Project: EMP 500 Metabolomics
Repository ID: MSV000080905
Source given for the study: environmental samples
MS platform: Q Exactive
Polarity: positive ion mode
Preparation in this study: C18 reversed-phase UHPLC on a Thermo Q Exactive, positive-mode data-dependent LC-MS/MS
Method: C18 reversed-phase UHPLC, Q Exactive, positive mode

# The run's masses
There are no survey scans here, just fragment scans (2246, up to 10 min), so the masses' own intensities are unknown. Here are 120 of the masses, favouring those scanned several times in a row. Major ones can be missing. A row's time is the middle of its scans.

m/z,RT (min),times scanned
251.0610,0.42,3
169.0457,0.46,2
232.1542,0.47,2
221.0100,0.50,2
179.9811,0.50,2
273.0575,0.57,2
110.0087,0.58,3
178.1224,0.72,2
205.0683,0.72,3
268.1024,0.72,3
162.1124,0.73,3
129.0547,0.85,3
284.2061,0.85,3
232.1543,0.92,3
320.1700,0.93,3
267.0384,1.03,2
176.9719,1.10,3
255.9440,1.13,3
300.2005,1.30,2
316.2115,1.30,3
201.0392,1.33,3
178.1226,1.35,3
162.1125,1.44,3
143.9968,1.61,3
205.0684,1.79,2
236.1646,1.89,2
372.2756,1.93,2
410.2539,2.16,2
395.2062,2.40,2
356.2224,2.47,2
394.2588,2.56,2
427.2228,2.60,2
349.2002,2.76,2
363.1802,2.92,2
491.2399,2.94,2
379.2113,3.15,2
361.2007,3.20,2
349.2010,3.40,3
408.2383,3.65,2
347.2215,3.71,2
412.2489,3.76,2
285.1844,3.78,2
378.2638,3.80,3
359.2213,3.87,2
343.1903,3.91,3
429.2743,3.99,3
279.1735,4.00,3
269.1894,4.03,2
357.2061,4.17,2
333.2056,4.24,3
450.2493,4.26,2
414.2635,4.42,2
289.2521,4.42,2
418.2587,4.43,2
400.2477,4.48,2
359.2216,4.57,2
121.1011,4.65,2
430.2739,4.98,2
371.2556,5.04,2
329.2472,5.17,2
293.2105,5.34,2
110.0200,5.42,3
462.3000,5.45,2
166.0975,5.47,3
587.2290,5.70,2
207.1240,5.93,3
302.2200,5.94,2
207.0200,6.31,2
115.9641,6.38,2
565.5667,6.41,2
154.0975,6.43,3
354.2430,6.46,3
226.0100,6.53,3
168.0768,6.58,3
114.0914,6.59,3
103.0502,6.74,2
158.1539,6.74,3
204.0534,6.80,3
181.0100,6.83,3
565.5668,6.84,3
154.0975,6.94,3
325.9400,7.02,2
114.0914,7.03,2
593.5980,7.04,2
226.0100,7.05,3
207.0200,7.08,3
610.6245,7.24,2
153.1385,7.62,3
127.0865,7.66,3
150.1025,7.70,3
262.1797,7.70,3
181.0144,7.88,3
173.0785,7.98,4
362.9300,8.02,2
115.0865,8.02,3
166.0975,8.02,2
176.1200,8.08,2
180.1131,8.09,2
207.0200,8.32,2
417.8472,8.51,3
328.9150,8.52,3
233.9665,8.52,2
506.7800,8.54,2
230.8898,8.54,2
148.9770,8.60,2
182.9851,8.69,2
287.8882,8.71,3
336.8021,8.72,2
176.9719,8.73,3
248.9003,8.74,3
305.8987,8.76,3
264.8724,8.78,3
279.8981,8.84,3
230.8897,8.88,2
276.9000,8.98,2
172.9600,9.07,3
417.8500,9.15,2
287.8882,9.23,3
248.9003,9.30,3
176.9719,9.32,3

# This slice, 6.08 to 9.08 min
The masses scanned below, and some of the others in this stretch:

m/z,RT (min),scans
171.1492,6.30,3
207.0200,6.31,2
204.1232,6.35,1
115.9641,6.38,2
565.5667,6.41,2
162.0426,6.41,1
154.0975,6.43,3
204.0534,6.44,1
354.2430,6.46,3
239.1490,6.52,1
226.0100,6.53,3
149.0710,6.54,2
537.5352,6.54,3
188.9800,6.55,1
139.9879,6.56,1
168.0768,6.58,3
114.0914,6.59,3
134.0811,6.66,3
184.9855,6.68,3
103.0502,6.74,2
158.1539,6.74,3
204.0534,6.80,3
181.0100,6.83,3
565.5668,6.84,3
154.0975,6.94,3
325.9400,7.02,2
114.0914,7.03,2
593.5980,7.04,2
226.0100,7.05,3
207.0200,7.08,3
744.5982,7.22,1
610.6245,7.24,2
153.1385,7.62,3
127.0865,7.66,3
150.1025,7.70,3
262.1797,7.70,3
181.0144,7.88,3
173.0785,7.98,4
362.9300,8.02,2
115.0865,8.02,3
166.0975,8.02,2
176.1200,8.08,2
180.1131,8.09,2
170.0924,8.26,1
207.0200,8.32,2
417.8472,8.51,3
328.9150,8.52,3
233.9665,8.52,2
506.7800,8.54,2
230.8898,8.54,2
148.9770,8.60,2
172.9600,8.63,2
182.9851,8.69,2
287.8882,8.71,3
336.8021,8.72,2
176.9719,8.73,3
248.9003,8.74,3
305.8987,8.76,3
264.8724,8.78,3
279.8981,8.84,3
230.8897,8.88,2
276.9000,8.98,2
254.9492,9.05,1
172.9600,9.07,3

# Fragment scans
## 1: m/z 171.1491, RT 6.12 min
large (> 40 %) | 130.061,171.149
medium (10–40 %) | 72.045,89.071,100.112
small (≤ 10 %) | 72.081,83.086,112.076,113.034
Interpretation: Ion C9H19N2O+, likely [M+H]+ of C9H18N2O; structure open.

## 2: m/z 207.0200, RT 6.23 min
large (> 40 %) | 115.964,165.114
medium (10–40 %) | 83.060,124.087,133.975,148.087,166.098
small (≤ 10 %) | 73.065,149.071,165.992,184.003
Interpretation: Unassigned.

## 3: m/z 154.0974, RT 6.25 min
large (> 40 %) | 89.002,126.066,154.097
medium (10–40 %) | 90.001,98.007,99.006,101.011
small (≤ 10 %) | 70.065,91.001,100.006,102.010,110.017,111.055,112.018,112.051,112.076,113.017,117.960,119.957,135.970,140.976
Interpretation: Ion C7H12N3O+, likely [M+H]+ of C7H11N3O; structure open.

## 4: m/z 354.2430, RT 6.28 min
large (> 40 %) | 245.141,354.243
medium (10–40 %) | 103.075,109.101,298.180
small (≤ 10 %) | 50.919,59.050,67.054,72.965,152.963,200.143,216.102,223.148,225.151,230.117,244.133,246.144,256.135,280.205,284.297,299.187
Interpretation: Best ion formula, uncertain: C23H32NO2+. (p = 0.66).
Peak formulas, by exact mass: 103.075 C5H11O2+ | 109.101 C8H13+ | 200.143 C14H18N+ | 216.102 C13H14NO2+ | 230.117 C14H16NO2+ | 244.133 C15H18NO2+ | 245.141 C15H19NO2+• | 280.205 C20H26N+ | 298.180 C19H24NO2+ | 354.243 C23H32NO2+ (precursor)

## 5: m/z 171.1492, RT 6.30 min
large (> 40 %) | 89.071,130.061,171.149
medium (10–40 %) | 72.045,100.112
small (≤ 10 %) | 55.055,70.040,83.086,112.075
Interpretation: Ion C9H19N2O+, likely [M+H]+ of C9H18N2O; structure open.

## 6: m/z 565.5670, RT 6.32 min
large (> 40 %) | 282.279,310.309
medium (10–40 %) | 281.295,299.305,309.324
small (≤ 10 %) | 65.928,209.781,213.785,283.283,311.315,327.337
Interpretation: Likely N-[2-(hexadecanoylamino)ethyl]octadecanamide, CCCCCCCCCCCCCCCCCC(=O)NCCNC(=O)CCCCCCCCCCCCCCC or a close isomer (C36H72N2O2, [M+H]+). (p = 0.73). Class: Fatty Acyls.
Peak formulas, by exact mass: 281.295 C18H37N2+ | 282.279 C18H36NO+ | 299.305 C18H39N2O+ | 310.309 C20H40NO+ | 327.337 C20H43N2O+

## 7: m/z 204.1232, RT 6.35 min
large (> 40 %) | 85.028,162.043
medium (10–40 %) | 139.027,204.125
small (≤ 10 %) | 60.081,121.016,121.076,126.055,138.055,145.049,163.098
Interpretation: Composition C9H18NO4+; not identified further. Some main peaks are unassigned, so the spectrum may be mixed.

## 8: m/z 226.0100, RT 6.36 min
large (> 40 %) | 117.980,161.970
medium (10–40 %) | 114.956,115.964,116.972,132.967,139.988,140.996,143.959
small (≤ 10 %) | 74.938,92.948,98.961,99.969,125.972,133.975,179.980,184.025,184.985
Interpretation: Likely inorganic or metal-containing ion. (p = 0.80)

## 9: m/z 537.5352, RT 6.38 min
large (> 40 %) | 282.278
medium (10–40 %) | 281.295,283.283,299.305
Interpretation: Tentatively N-[2-(hexadecanoylamino)ethyl]hexadecanamide, CCCCCCCCCCCCCCCC(=O)NCCNC(=O)CCCCCCCCCCCCCCC or a related isomer (C34H68N2O2, [M+H]+). (p = 0.68). Class: Fatty Acyls.
Peak formulas, by exact mass: 281.295 C18H37N2+ | 282.278 C18H36NO+ | 299.305 C18H39N2O+

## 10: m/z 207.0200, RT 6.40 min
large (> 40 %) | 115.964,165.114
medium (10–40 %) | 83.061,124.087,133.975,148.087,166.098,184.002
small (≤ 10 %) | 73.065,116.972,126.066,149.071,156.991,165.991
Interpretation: No annotation.

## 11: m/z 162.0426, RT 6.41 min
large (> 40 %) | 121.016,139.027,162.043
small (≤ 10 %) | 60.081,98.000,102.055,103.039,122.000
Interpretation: Likely calcium adduct ion: CaC2H10N4O2+. (p = 0.67)

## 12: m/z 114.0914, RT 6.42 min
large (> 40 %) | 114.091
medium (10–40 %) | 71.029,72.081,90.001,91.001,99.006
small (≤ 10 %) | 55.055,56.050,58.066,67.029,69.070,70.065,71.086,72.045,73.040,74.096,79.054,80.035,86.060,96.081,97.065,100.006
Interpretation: Composition C6H12NO+; not identified further.

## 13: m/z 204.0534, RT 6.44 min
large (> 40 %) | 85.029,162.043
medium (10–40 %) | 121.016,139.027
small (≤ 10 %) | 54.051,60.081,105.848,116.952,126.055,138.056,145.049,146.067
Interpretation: Ion C8H11KN3O+, likely [M+K]+ of C8H11N3O; structure open. Another ion of the same compound would help confirm this. (p = 0.80).
Peak formulas, by exact mass: 121.016 C4H6KN2+ | 139.027 C4H8KN2O+ | 162.043 C6H9KN3+

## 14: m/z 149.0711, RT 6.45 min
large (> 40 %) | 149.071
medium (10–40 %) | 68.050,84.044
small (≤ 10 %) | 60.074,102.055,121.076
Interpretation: Ion C8H9N2O+, likely [M+H]+ of C8H8N2O; structure open. (p = 0.85).
Peak formulas, by exact mass: 68.050 C4H6N+ | 84.044 C4H6NO+ | 121.076 C7H9N2+ | 149.071 C8H9N2O+ (precursor)

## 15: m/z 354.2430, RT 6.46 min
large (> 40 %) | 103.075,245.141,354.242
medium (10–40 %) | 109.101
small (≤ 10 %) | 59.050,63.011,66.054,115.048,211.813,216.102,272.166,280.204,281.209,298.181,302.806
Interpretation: Best ion formula, uncertain: C23H32NO2+. (p = 0.53).
Peak formulas, by exact mass: 59.050 C3H7O+ | 103.075 C5H11O2+ | 109.101 C8H13+ | 216.102 C13H14NO2+ | 245.141 C15H19NO2+• | 298.181 C19H24NO2+ | 354.242 C23H32NO2+ (precursor)
Chance of each structure for C23H31NO2 [M+H]+: C=CC(=CC=C(C)OC)N(c1ccc(OC)cc1)C(C)C=CC(C)=CC, p=12% | not listed, p=88%

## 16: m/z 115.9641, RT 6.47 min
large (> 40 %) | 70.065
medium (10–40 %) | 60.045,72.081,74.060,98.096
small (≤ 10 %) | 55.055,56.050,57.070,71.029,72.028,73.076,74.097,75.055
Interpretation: Unassigned.

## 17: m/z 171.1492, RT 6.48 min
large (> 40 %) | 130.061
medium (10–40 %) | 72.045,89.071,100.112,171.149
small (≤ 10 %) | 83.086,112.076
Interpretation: Ion C9H19N2O+, likely [M+H]+ of C9H18N2O; structure open. Some main peaks are unassigned, so the spectrum may be mixed.

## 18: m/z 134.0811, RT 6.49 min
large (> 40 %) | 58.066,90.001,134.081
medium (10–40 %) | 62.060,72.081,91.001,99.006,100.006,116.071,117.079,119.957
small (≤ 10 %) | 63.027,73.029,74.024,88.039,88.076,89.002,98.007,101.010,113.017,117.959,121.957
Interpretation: Ion C5H12NO3+, likely [M+H]+ of C5H11NO3; structure open.

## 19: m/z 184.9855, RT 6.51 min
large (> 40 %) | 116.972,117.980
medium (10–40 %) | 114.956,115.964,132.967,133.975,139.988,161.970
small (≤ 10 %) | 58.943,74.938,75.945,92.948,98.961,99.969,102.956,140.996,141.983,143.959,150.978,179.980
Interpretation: Likely inorganic or metal-containing ion. (p = 0.80)

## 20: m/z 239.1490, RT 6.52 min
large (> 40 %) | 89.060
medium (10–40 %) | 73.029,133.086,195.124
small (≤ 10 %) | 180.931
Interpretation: Likely pentaethylene glycol, OCCOCCOCCOCCOCCO (C10H22O6, [M+H]+). (p = 0.87).
Peak formulas, by exact mass: 73.029 C3H5O2+ | 89.060 C4H9O2+ | 133.086 C6H13O3+
Chance of each structure for C10H22O6 [M+H]+: pentaethylene glycol, OCCOCCOCCOCCOCCO, p=87% | not listed, p=13%

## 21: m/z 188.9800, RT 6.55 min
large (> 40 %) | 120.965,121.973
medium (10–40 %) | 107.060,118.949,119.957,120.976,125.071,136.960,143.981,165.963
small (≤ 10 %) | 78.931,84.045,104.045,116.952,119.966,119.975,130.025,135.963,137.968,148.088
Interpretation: Likely inorganic or metal-containing ion. (p = 0.80)

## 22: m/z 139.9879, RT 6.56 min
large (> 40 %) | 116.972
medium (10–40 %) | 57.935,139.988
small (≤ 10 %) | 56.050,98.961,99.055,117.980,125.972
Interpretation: Likely inorganic or metal-containing ion. A better scan would help confirm this. (p = 0.78)

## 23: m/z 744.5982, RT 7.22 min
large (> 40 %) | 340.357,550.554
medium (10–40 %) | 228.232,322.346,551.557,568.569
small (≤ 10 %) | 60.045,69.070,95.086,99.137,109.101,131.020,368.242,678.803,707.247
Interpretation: Best ion formula, uncertain: C42H82NO9+. (p = 0.79).
Peak formulas, by exact mass: 60.045 C2H6NO+ | 69.070 C5H9+ | 95.086 C7H11+ | 109.101 C8H13+ | 228.232 C14H30NO+ | 322.346 C22H44N+ | 340.357 C22H46NO+ | 368.242 C20H34NO5+ | 550.554 C36H72NO2+ | 568.569 C36H74NO3+

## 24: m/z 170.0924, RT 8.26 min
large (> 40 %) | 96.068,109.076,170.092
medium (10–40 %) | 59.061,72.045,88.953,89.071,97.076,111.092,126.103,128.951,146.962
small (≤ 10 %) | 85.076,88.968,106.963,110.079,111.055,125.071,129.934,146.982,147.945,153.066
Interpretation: Tentatively 3-methylhistidine, Cn1cncc1CC(N)C(=O)O or a related isomer (C7H11N3O2, [M+H]+). (p = 0.63).
Peak formulas, by exact mass: 59.061 C2H7N2+ | 72.045 C3H6NO+ | 85.076 C4H9N2+ | 89.071 C3H9N2O+ | 97.076 C5H9N2+ | 109.076 C6H9N2+ | 111.055 C5H7N2O+ | 111.092 C6H11N2+ | 125.071 C6H9N2O+ | 126.103 C6H12N3+ | 153.066 C7H9N2O2+ | 170.092 C7H12N3O2+ (precursor)
Chance of each structure for C7H11N3O2 [M+H]+: 3-methylhistidine, Cn1cncc1CC(N)C(=O)O, p=25% | 1-Methyl-L-histidine, Cn1cnc(CC(N)C(=O)O)c1, p=3% | not listed, p=72%

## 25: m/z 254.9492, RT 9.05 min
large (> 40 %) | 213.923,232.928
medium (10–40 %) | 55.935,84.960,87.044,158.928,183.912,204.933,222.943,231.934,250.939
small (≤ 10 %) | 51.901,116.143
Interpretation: Likely inorganic or metal-containing ion. (p = 0.80)

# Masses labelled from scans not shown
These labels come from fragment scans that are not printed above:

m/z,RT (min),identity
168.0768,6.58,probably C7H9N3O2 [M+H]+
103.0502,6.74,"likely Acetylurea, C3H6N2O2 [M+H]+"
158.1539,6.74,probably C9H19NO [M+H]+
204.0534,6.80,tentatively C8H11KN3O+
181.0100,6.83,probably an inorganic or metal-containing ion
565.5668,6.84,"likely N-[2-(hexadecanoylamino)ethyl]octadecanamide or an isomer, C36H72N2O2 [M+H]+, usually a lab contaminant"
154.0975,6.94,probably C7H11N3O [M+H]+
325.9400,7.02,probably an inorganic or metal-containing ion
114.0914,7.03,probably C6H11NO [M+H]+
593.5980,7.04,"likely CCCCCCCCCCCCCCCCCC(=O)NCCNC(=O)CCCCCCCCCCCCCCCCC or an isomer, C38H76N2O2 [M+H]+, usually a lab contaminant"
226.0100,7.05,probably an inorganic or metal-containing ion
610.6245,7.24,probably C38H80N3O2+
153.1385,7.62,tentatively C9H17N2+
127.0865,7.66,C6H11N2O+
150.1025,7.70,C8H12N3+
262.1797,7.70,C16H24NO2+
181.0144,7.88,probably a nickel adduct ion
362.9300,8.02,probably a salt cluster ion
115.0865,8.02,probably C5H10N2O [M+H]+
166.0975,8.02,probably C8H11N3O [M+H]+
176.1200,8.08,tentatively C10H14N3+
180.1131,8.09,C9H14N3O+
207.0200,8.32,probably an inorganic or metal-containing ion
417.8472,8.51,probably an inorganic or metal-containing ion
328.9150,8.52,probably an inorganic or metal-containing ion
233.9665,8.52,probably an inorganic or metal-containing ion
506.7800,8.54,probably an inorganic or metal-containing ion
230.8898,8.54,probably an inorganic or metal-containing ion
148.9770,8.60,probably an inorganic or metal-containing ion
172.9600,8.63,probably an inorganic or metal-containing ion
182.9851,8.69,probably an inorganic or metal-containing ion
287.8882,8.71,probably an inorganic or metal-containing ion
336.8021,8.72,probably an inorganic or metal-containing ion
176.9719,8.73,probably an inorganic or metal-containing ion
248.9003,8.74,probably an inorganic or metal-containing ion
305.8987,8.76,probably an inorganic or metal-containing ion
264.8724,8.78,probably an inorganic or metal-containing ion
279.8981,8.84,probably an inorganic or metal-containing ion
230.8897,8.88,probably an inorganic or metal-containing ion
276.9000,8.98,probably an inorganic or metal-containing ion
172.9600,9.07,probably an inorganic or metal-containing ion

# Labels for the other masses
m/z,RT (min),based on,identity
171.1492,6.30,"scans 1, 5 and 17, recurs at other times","probably C9H18N2O [M+H]+ (perhaps background, or a peak's tail)"
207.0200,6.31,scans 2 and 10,unknown
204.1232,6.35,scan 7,probably C9H18NO4+ (the spectrum may be mixed)
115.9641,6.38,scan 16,unknown
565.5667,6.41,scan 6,"likely N-[2-(hexadecanoylamino)ethyl]octadecanamide or an isomer, C36H72N2O2 [M+H]+, usually a lab contaminant"
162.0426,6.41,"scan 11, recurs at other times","probably a calcium adduct ion (perhaps background, or a peak's tail)"
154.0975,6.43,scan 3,probably C7H11N3O [M+H]+
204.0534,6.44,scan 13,probably C8H11N3O [M+K]+
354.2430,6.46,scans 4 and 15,tentatively C23H32NO2+
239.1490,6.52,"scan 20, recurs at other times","likely pentaethylene glycol, C10H22O6 [M+H]+, usually a lab contaminant (perhaps background, or a peak's tail)"
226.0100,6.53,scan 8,probably an inorganic or metal-containing ion
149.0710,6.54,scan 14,probably C8H8N2O [M+H]+
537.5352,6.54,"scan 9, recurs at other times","tentatively N-[2-(hexadecanoylamino)ethyl]hexadecanamide or an isomer, C34H68N2O2 [M+H]+, usually a lab contaminant (perhaps background, or a peak's tail)"
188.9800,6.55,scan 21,probably an inorganic or metal-containing ion
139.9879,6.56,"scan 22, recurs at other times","probably an inorganic or metal-containing ion (perhaps background, or a peak's tail)"
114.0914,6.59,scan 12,probably C6H12NO+
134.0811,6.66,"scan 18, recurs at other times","probably C5H11NO3 [M+H]+ (perhaps background, or a peak's tail)"
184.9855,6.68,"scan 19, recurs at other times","probably an inorganic or metal-containing ion (perhaps background, or a peak's tail)"
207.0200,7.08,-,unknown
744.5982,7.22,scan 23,tentatively C42H82NO9+
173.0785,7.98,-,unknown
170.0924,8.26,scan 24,"tentatively 3-methylhistidine or an isomer, C7H11N3O2 [M+H]+"
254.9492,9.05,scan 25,probably an inorganic or metal-containing ion